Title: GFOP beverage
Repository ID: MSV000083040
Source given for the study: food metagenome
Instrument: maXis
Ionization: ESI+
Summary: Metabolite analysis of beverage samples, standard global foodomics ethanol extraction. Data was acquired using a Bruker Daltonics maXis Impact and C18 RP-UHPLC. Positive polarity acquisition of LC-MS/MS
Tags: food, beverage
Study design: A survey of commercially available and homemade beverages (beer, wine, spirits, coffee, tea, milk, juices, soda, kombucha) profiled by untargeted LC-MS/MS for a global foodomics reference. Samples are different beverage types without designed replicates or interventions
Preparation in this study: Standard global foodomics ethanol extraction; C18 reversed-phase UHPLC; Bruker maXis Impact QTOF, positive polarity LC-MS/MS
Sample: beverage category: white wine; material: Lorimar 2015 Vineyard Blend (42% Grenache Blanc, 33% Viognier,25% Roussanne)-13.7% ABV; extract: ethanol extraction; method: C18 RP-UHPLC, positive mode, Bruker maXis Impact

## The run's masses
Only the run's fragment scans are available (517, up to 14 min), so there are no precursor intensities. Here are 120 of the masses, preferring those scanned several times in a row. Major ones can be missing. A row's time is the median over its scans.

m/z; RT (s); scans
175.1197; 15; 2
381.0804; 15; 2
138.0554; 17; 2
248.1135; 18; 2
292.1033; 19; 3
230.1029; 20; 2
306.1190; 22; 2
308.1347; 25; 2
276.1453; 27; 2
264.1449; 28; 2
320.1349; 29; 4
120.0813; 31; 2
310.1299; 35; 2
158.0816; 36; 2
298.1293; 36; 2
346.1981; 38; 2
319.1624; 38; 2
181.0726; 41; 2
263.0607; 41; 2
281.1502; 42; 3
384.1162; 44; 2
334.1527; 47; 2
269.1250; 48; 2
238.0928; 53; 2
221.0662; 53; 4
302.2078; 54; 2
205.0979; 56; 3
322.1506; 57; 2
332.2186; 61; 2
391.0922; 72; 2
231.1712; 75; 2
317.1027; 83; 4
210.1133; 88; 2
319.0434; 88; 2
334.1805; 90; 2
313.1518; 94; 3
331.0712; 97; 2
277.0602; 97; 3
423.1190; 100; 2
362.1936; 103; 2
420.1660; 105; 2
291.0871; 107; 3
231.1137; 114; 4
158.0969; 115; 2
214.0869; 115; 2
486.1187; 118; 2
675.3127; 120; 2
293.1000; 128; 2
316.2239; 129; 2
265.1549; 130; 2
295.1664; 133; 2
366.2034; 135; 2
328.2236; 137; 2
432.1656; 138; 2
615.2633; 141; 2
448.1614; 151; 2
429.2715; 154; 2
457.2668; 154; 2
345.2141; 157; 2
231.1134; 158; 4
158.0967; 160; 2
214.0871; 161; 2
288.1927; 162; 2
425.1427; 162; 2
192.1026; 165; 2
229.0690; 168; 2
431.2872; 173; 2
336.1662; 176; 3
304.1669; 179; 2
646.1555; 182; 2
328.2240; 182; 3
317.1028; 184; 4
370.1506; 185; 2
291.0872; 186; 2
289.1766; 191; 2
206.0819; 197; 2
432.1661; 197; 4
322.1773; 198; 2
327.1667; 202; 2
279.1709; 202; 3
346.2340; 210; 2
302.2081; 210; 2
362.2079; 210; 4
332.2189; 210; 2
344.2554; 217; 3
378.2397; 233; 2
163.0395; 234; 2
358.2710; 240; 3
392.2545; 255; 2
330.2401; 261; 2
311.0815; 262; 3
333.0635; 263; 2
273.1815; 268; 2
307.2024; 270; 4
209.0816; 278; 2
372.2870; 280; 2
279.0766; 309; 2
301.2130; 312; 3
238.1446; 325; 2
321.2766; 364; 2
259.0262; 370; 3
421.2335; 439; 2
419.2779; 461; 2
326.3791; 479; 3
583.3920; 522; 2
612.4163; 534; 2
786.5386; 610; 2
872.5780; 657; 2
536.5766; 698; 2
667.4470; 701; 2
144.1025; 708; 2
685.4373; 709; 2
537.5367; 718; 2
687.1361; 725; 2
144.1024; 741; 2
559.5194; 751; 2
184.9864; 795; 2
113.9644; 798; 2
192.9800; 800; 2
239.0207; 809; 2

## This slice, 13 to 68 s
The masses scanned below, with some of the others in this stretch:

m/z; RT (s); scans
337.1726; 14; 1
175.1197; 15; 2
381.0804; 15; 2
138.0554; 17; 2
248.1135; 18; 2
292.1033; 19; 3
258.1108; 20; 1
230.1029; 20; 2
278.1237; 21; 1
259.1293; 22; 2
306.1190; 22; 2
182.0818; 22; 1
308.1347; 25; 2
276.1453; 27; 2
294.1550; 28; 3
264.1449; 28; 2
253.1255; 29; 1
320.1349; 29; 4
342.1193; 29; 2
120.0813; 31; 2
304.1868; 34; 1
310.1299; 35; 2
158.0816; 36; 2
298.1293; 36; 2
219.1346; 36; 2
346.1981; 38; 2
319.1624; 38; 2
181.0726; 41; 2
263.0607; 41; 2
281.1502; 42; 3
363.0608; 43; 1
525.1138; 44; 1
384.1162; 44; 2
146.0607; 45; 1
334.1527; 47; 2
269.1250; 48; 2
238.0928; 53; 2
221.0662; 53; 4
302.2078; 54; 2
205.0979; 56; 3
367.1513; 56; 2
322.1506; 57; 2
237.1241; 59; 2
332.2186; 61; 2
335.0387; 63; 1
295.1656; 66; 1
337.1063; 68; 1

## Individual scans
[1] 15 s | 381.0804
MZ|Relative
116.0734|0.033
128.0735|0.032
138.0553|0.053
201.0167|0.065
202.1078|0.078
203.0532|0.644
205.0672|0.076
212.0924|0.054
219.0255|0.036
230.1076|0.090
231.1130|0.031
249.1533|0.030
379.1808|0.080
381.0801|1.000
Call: Ion formula C15H18NaO10+; adduct and structure open. This scan alone may not settle the call. (p = 0.96).
Peak formulas, by exact mass: 381.0801 C15H18NaO10+ precursor; 203.0532 C6H12NaO6+; 201.0167 C9H6NaO4+

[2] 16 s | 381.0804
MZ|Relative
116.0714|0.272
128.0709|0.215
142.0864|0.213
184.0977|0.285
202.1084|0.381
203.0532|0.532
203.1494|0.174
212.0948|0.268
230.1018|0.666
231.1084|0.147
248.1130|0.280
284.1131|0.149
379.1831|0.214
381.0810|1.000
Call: Ion formula C15H18NaO10+; adduct and structure open. This scan alone may not settle the call. Some main peaks are unassigned, so the spectrum may be mixed.

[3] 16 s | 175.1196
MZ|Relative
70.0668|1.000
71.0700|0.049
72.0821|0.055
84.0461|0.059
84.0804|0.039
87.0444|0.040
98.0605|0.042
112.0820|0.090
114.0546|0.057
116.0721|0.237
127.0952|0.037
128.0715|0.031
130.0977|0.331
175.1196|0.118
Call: Likely Arginine, NC(N)=NCCCC(N)C(=O)O (C6H14N4O2, [M+H]+). Some main peaks are unassigned, so the spectrum may be mixed.

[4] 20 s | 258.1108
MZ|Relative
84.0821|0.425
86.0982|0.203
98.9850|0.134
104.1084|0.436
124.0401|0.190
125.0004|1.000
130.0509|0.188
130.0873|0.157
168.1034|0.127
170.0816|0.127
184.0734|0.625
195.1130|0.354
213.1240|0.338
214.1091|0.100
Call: By mass alone: 170.0816 C8H12NO3+, 130.0873 C6H12NO2+, 130.0509 C5H8NO3+, 124.0401 C6H6NO2+.

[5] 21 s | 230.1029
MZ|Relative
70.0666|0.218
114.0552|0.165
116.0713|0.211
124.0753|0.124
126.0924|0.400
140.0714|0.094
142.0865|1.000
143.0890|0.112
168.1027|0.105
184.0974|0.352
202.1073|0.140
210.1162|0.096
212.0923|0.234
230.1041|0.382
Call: Ion C10H16NO5+, likely [M+H]+ of C10H15NO5; structure open. (p = 0.83). Class: Carboxylic acids and derivatives.
Peak formulas, by exact mass: 230.1041 C10H16NO5+ precursor; 212.0923 C10H14NO4+ (loss of H2O); 202.1073 C9H16NO4+ (loss of CO); 184.0974 C9H14NO3+ (loss of CH2O2); 168.1027 C9H14NO2+ (loss of CH2O3); 142.0865 C7H12NO2+ (loss of C3H4O3); 140.0714 C7H10NO2+ (loss of C3H6O3); 126.0924 C7H12NO+; 124.0753 C7H10NO+; 116.0713 C5H10NO2+; 114.0552 C5H8NO2+
Structure candidates for C10H15NO5 [M+H]+, most likely first: 1-[(2R)-2-acetyloxypropanoyl]pyrrolidine-2-carboxylic acid, CC(=O)OC(C)C(=O)N1CCCC1C(=O)O, p=28%; something else, p=72%

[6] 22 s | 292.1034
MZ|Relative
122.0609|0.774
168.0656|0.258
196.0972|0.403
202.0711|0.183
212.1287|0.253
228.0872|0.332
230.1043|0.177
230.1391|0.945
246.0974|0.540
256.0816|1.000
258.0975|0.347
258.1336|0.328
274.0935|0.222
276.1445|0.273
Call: Ion C11H18NO8+, likely [M+H]+ of C11H17NO8; structure open. (p = 0.76).
Peak formulas, by exact mass: 274.0935 C11H16NO7+ (loss of H2O); 256.0816 C11H14NO6+ (loss of 2 H2O); 246.0974 C10H16NO6+ (loss of CH2O2); 228.0872 C10H14NO5+ (loss of CH2O2 + H2O); 202.0711 C8H12NO5+ (loss of C3H6O3); 196.0972 C10H14NO3+ (loss of CH4O5); 168.0656 C8H10NO3+; 122.0609 C7H8NO+

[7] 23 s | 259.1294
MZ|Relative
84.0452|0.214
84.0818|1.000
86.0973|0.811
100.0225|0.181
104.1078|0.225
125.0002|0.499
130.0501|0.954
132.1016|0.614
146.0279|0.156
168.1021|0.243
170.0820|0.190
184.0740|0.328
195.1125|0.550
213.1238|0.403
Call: Mass differences fit CH2O2 to 213.1238, CH2O2 + H2O to 195.1125. By mass alone: 170.0820 C8H12NO3+, 130.0501 C5H8NO3+, 104.1078 C5H14NO+, 86.0973 C5H12N+, 84.0452 C4H6NO+.

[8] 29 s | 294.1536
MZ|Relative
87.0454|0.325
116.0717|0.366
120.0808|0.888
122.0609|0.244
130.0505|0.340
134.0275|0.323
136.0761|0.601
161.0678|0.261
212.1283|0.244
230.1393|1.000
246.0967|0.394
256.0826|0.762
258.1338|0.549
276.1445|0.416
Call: Mass differences fit 2 H2O to 258.1338. By mass alone: 136.0761 C8H10NO+, 130.0505 C5H8NO3+, 122.0609 C7H8NO+, 120.0808 C8H10N+.

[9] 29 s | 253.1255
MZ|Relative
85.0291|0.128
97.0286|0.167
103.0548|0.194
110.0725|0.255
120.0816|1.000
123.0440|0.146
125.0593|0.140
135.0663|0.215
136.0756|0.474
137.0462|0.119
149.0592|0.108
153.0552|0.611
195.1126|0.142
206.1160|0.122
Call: By mass alone: 103.0548 C8H7+, 97.0286 C5H5O2+, 85.0291 C4H5O2+.

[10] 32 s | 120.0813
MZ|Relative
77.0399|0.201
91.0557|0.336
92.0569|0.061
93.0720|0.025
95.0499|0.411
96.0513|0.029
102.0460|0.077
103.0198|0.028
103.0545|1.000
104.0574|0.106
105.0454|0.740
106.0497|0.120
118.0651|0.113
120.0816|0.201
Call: Best ion formula, uncertain: C8H10N+. Possibly formed in the source.

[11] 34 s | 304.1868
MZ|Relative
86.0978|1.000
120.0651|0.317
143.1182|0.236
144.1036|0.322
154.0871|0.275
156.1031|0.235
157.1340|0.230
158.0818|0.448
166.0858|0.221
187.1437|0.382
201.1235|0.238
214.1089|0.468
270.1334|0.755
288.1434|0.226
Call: Ion C13H26N3O5+, likely [M+H]+ of C13H25N3O5; structure open. This scan alone may not settle the call. (p = 0.78).
Peak formulas, by exact mass: 214.1089 C10H16NO4+ (loss of C3H10N2O); 201.1235 C9H17N2O3+; 158.0818 C7H12NO3+; 157.1340 C8H17N2O+; 156.1031 C8H14NO2+; 154.0871 C8H12NO2+; 143.1182 C7H15N2O+; 120.0651 C4H10NO3+; 86.0978 C5H12N+
Structure candidates for C13H25N3O5 [M+H]+, most likely first: Thr-Ile-Ala, CCC(C)C(NC(=O)C(N)C(C)O)C(=O)NC(C)C(=O)O, p=11%; Thr-Leu-Ala, CC(C)CC(NC(=O)C(N)C(C)O)C(=O)NC(C)C(=O)O, p=6%; something else, p=83%

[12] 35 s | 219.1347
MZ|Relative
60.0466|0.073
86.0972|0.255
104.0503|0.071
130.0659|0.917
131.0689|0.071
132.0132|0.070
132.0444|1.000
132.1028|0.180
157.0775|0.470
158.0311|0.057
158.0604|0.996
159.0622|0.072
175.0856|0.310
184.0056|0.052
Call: Ion formula C9H19N2O4+; adduct and structure open. Some main peaks are unassigned, so the spectrum may be mixed.

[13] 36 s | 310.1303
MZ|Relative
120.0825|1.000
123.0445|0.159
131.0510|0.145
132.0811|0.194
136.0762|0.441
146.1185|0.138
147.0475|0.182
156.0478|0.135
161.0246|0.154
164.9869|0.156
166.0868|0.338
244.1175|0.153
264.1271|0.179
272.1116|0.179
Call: Ion formula C15H20NO6+; adduct and structure open. This scan alone may not settle the call.

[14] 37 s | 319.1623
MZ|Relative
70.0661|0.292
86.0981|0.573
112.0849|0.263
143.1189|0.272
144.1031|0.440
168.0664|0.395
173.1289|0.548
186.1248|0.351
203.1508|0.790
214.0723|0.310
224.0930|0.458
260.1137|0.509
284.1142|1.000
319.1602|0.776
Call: By mass alone: 173.1289 C8H17N2O2+, 168.0664 C8H10NO3+, 143.1189 C7H15N2O+.

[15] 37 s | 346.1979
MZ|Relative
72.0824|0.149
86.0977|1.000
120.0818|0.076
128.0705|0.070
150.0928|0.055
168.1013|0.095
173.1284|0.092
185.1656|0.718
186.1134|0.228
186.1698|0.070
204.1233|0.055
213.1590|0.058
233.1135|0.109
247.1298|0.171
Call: [M+H]+ of C15H27N3O6; a weak lead is Leu-Asp-Val, CC(C)CC(N)C(=O)NC(CC(=O)O)C(=O)NC(C(=O)O)C(C)C or something close to it. (p = 0.51).
Peak formulas, by exact mass: 247.1298 C10H19N2O5+ (loss of C5H9NO); 233.1135 C9H17N2O5+; 204.1233 C9H18NO4+; 186.1134 C9H16NO3+; 185.1656 C10H21N2O+; 173.1284 C8H17N2O2+; 150.0928 C9H12NO+; 128.0705 C6H10NO2+; 120.0818 C8H10N+; 86.0977 C5H12N+

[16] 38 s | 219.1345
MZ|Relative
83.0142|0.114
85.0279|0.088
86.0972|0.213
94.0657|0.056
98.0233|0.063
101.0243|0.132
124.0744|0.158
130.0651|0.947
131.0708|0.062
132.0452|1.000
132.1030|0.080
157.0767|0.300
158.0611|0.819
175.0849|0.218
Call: Ion formula C9H19N2O4+; adduct and structure open. Some main peaks are unassigned, so the spectrum may be mixed.

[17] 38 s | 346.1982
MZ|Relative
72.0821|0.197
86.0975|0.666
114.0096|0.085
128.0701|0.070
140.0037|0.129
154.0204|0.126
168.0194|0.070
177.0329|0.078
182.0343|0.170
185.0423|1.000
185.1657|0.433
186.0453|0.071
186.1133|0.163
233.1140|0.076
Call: Best ion formula, uncertain: C15H28N3O6+.

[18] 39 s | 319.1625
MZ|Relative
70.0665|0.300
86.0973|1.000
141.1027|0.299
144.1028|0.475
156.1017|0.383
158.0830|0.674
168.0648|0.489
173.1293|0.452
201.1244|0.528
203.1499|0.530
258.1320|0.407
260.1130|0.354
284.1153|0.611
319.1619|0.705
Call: By mass alone: 173.1293 C8H17N2O2+, 144.1028 C7H14NO2+, 141.1027 C7H13N2O+, 86.0973 C5H12N+.

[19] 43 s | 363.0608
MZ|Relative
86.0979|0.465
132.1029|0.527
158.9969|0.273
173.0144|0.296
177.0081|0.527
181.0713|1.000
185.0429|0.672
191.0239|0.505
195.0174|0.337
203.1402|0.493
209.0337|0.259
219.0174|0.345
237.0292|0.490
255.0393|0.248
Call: By mass alone: 132.1029 C6H14NO2+.

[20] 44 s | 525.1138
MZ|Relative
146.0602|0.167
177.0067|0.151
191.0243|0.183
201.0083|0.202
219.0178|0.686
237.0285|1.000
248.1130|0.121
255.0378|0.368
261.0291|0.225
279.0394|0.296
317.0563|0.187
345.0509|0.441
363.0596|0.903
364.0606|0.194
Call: Mass differences fit C6H10O5 to 363.0596, C6H12O6 to 345.0509, C12H20O10 to 201.0083.

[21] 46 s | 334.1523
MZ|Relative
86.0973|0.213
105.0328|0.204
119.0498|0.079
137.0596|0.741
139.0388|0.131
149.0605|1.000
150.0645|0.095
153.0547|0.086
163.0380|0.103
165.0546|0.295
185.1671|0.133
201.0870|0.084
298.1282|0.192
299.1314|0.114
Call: By mass alone: 86.0973 C5H12N+.

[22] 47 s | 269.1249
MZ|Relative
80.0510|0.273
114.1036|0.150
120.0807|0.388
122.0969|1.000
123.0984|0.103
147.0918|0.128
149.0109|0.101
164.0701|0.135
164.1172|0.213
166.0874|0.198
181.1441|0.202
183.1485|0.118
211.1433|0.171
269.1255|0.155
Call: By mass alone: 166.0874 C9H12NO2+, 147.0918 C9H11N2+, 122.0969 C8H12N+, 120.0807 C8H10N+. Tentative formulas, best first: C11H17N4O4+, score 0.14.

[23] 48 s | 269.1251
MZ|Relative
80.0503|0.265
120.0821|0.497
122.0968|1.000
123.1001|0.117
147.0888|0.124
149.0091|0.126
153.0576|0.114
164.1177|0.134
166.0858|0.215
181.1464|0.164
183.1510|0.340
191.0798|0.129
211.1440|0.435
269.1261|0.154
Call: By mass alone: 122.0968 C8H12N+, 80.0503 C5H6N+.

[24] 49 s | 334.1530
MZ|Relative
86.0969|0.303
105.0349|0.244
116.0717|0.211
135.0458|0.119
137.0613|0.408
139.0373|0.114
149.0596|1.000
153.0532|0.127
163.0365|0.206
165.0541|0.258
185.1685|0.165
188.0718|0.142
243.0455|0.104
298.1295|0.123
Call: By mass alone: 86.0969 C5H12N+.

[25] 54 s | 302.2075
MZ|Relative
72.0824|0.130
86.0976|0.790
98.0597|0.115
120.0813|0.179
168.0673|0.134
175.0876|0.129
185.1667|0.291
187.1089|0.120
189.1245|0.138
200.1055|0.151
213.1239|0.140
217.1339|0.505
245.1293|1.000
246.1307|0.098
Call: Best ion formula, uncertain: C14H28N3O4+. (p = 0.65).
Peak formulas, by exact mass: 217.1339 C13H17N2O+; 213.1239 C10H17N2O3+ (loss of C4H11NO); 189.1245 C8H17N2O3+; 187.1089 C8H15N2O3+; 120.0813 C8H10N+; 98.0597 C5H8NO+; 86.0976 C5H12N+

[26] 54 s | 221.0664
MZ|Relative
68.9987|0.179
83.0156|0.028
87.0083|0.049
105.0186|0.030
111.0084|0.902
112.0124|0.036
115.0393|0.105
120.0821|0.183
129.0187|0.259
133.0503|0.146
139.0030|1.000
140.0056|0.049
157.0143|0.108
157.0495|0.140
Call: Mass differences fit CH2O2 + H2O to 157.0495. Tentative formulas, best first: C8H13O7+, score 0.83. Top candidate: [M+H]+ of C8H12O7. Assuming C8H13O7+: assigned product ions: 157.0495 C7H9O4+, 157.0143 C6H5O5+, 133.0503 C5H9O4+, 129.0187 C5H5O4+, 115.0393 C5H7O3+, 111.0084 C5H3O3+, 87.0083 C3H3O3+.

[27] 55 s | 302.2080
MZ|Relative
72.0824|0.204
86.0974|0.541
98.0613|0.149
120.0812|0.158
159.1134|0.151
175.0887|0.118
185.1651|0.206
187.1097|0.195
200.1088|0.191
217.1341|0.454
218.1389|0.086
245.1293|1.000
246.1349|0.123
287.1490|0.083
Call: Best ion formula, uncertain: C14H28N3O4+.

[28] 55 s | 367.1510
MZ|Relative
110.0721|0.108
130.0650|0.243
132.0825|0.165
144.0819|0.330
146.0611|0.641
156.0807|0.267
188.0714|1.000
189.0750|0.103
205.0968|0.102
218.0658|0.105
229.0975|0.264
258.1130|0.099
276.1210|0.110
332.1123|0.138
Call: Tentatively 1-beta-D-Glucopyranosyl-L-tryptophan, NC(Cc1cn(C2OC(CO)C(O)C(O)C2O)c2ccccc12)C(=O)O (C17H22N2O7, [M+H]+). (p = 0.70). Class: Nucleoside and nucleotide analogues.
Peak formulas, by exact mass: 258.1130 C15H16NO3+; 229.0975 C13H13N2O2+; 218.0658 C8H12NO6+; 188.0714 C11H10NO2+; 156.0807 C11H10N+; 146.0611 C9H8NO+; 144.0819 C10H10N+; 130.0650 C9H8N+
Structure candidates for C17H22N2O7 [M+H]+, most likely first: 1-beta-D-Glucopyranosyl-L-tryptophan, NC(Cc1cn(C2OC(CO)C(O)C(O)C2O)c2ccccc12)C(=O)O, p=70%; Tryptophan 2-C-mannoside, NC(Cc1c(C2OC(CO)C(O)C(O)C2O)[nH]c2ccccc12)C(=O)O, p=9%; something else, p=21%

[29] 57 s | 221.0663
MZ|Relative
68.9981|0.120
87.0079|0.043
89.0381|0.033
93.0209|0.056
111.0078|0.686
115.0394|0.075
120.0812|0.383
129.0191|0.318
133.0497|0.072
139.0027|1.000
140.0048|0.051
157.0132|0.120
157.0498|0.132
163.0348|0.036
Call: Mass differences fit CH2O2 + H2O to 157.0498. By mass alone: 129.0191 C5H5O4+, 115.0394 C5H7O3+.

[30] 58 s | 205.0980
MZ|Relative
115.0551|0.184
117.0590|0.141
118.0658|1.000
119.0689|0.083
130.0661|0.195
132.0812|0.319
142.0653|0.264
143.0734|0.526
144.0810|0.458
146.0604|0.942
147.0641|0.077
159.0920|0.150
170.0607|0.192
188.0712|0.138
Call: [M+H]+, C11H12N2O2, NC(Cc1c[nH]c2ccccc12)C(=O)O, Tryptophan [level 2]. Compound class: Organoheterocyclic compounds > Indoles and derivatives.
Peak formulas, by exact mass: 188.0712 C11H10NO2+ (loss of NH3); 170.0607 C11H8NO+ (loss of H2O + NH3); 159.0920 C10H11N2+ tryptophan immonium; 146.0604 C9H8NO+ (loss of C2H5NO); 144.0810 C10H10N+ (loss of CH3NO2); 143.0734 C10H9N+•; 142.0653 C10H8N+ (loss of CH5NO2); 132.0812 C9H10N+ (piece *Cc1c[nH]c2ccccc12); 130.0661 C9H8N+ indolylmethyl (quinolinium); 118.0658 C8H8N+ (piece *c1c[nH]c2ccccc12); 115.0551 C9H7+ (loss of C2H6N2O2)

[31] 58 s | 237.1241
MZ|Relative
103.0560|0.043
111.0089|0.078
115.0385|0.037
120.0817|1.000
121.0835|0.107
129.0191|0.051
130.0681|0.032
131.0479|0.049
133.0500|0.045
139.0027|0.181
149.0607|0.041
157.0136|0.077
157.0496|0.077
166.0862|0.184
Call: Ion C12H17N2O3+, likely [M+H]+ of C12H16N2O3; structure open. (p = 0.92). Class: Carboxylic acids and derivatives. This scan alone may not settle the call.
Peak formulas, by exact mass: 166.0862 C9H12NO2+ (loss of C3H5NO); 149.0607 C9H9O2+ (loss of C3H8N2O); 120.0817 C8H10N+; 111.0089 C5H3O3+
Structure candidates for C12H16N2O3 [M+H]+, most likely first: 2-(ethylcarbamoylamino)-3-phenylpropanoic acid, CCNC(=O)NC(Cc1ccccc1)C(=O)O, p=13%; Ala-phe, CC(N)C(=O)NC(Cc1ccccc1)C(=O)O, p=10%; beta-Ala-Phe, NCCC(=O)NC(Cc1ccccc1)C(=O)O, p=4%; something else, p=73%

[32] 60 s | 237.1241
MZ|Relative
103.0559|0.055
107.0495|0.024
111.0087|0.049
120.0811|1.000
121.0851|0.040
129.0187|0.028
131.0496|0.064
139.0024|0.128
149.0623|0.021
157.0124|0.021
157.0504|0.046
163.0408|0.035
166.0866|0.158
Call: Ion C12H17N2O3+, likely [M+H]+ of C12H16N2O3; structure open. (p = 0.95). Class: Carboxylic acids and derivatives.
Peak formulas, by exact mass: 166.0866 C9H12NO2+ (loss of C3H5NO); 131.0496 C9H7O+; 120.0811 C8H10N+; 111.0087 C5H3O3+
Structure candidates for C12H16N2O3 [M+H]+, most likely first: 2-(ethylcarbamoylamino)-3-phenylpropanoic acid, CCNC(=O)NC(Cc1ccccc1)C(=O)O, p=14%; Ala-phe, CC(N)C(=O)NC(Cc1ccccc1)C(=O)O, p=11%; beta-Ala-Phe, NCCC(=O)NC(Cc1ccccc1)C(=O)O, p=5%; something else, p=70%

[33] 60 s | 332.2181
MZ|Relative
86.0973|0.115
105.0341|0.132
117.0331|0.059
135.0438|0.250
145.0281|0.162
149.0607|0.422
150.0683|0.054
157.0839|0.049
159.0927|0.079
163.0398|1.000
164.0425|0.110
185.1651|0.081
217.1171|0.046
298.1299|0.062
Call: Best ion formula, uncertain: C15H30N3O5+. (p = 0.74).
Peak formulas, by exact mass: 185.1651 C10H21N2O+; 163.0398 C9H7O3+; 159.0927 C10H11N2+; 149.0607 C9H9O2+; 145.0281 C9H5O2+; 135.0438 C8H7O2+; 117.0331 C8H5O+; 105.0341 C7H5O+; 86.0973 C5H12N+

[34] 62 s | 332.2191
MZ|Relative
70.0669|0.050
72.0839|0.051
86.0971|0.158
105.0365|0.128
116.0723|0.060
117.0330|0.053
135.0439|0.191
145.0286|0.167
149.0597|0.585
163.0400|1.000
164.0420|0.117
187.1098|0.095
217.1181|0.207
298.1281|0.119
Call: Ion C15H30N3O5+, likely [M+H]+ of C15H29N3O5; structure open. (p = 0.70).
Peak formulas, by exact mass: 163.0400 C9H7O3+; 149.0597 C9H9O2+; 145.0286 C9H5O2+; 135.0439 C8H7O2+; 86.0971 C5H12N+

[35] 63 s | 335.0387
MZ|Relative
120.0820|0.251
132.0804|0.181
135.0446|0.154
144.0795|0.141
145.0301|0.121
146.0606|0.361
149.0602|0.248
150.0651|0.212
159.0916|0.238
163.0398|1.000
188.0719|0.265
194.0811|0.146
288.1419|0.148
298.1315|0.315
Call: No confident match or formula.

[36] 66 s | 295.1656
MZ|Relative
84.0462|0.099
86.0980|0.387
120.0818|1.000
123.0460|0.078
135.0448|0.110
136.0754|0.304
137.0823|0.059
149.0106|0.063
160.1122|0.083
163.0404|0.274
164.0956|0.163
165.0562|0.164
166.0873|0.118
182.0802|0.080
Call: By mass alone: 166.0873 C9H12NO2+, 160.1122 C11H14N+, 137.0823 C6H9N4+, 120.0818 C8H10N+.

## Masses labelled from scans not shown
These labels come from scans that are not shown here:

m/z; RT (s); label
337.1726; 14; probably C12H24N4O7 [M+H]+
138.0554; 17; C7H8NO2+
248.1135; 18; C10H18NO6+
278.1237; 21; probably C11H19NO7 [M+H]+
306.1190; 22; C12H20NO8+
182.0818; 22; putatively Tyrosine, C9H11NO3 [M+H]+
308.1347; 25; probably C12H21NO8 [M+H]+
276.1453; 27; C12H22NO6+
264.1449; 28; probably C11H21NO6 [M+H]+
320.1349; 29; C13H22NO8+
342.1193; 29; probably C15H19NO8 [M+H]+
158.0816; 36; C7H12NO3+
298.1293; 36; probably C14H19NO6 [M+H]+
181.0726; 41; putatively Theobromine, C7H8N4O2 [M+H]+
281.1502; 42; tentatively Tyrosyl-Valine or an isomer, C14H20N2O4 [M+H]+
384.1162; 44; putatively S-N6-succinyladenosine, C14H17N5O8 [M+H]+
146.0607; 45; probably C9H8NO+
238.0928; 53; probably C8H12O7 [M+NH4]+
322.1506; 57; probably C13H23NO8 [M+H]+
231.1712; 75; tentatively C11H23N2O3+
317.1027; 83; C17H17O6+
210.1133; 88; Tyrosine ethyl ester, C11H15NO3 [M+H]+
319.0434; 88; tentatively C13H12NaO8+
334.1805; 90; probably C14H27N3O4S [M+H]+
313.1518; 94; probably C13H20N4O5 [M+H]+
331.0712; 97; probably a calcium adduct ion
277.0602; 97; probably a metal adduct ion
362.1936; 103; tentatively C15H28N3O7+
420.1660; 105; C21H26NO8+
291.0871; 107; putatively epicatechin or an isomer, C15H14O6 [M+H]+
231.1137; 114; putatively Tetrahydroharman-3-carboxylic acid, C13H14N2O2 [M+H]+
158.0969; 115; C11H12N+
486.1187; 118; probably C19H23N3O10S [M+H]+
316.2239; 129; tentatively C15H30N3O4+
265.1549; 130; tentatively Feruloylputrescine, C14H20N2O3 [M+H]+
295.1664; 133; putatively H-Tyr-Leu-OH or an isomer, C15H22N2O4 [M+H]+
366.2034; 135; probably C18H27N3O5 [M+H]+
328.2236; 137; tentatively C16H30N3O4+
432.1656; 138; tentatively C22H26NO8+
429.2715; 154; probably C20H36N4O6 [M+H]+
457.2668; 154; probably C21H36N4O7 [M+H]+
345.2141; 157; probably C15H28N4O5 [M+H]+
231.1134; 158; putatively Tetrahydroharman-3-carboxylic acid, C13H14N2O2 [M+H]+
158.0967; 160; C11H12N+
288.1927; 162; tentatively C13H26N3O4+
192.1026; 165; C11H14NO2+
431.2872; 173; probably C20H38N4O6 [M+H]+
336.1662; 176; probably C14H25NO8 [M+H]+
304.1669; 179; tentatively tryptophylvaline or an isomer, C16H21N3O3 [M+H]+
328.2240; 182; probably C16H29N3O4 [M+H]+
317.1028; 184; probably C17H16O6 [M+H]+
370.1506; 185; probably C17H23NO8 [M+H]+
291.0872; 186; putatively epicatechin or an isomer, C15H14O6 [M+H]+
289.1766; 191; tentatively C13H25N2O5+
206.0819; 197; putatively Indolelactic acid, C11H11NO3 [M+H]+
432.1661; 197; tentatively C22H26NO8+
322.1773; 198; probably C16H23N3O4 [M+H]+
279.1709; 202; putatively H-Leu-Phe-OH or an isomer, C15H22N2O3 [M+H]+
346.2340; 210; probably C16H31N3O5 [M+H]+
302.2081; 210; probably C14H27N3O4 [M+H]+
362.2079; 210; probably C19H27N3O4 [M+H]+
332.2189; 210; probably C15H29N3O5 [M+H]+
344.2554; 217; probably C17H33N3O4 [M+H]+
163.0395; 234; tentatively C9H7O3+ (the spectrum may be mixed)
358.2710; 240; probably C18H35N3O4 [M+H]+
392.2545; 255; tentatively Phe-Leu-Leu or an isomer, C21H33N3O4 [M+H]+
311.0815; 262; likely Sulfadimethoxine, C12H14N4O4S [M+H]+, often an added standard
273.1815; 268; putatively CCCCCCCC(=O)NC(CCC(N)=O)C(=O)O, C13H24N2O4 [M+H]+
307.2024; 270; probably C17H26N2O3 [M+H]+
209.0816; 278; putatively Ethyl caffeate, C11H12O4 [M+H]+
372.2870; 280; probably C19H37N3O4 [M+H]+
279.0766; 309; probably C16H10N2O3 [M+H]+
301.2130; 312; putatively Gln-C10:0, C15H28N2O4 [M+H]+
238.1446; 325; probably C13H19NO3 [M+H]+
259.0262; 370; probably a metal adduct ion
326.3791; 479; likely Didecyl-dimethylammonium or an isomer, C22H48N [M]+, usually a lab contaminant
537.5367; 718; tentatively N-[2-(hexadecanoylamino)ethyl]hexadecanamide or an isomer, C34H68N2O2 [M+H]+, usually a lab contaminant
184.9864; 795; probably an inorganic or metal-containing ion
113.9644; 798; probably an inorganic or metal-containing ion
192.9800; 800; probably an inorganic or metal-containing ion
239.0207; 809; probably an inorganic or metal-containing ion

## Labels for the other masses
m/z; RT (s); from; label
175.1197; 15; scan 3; likely Arginine, C6H14N4O2 [M+H]+ (the spectrum may be mixed)
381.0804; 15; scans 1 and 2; probably C15H18NaO10+
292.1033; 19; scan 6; probably C11H17NO8 [M+H]+
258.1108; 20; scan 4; no label
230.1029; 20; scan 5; probably C10H15NO5 [M+H]+
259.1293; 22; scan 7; no label
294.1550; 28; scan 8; no label
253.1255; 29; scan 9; no label
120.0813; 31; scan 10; tentatively C8H10N+
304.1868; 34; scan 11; probably C13H25N3O5 [M+H]+
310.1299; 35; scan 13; probably C15H20NO6+
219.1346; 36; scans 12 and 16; probably C9H19N2O4+ (the spectrum may be mixed)
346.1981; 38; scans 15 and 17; tentatively Leu-Asp-Val or an isomer, C15H27N3O6 [M+H]+
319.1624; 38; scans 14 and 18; no label
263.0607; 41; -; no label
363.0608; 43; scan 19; no label
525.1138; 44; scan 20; no label
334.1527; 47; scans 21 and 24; no label
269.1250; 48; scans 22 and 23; no label
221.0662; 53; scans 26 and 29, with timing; probably [M+H]+ of the molecule that gives 238.0928 (C8H12O7)
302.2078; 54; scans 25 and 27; tentatively C14H28N3O4+
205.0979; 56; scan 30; putatively Tryptophan, C11H12N2O2 [M+H]+
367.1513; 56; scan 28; tentatively 1-beta-D-Glucopyranosyl-L-tryptophan, C17H22N2O7 [M+H]+
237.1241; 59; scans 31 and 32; probably C12H16N2O3 [M+H]+
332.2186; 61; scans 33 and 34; probably C15H29N3O5 [M+H]+
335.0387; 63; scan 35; no label
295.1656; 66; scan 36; no label
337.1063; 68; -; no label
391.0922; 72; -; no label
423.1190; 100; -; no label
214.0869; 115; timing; probably [M+H-NH3]+ of the molecule that gives 231.1137 (putatively Tetrahydroharman-3-carboxylic acid)
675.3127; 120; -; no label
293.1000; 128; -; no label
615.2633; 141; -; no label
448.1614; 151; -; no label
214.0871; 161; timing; probably [M+H-NH3]+ of the molecule that gives 231.1134 (putatively Tetrahydroharman-3-carboxylic acid)
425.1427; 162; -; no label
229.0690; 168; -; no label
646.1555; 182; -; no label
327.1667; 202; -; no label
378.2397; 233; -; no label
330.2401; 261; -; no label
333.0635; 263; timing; probably [M+Na]+ of the molecule that gives 311.0815 (likely Sulfadimethoxine), often an added standard
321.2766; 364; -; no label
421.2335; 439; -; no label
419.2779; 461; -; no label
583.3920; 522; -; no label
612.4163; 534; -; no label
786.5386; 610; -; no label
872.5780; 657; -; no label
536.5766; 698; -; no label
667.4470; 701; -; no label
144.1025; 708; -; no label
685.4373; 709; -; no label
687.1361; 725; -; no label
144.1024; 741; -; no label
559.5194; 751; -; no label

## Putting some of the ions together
- At 53 s, 2 masses probably come from one molecule, C8H12O7: 238.0928 [M+NH4]+ and 221.0662 [M+H]+.
- At 114 s, 2 masses probably come from one molecule, putatively Tetrahydroharman-3-carboxylic acid (C13H14N2O2): 231.1137 [M+H]+ and 214.0869 [M+H-NH3]+.
- At 158 s, 2 masses probably come from one molecule, putatively Tetrahydroharman-3-carboxylic acid (C13H14N2O2): 231.1134 [M+H]+ and 214.0871 [M+H-NH3]+.
- At 262 s, 2 masses probably come from one molecule, likely Sulfadimethoxine (C12H14N4O4S), often an added standard: 311.0815 [M+H]+ and 333.0635 [M+Na]+.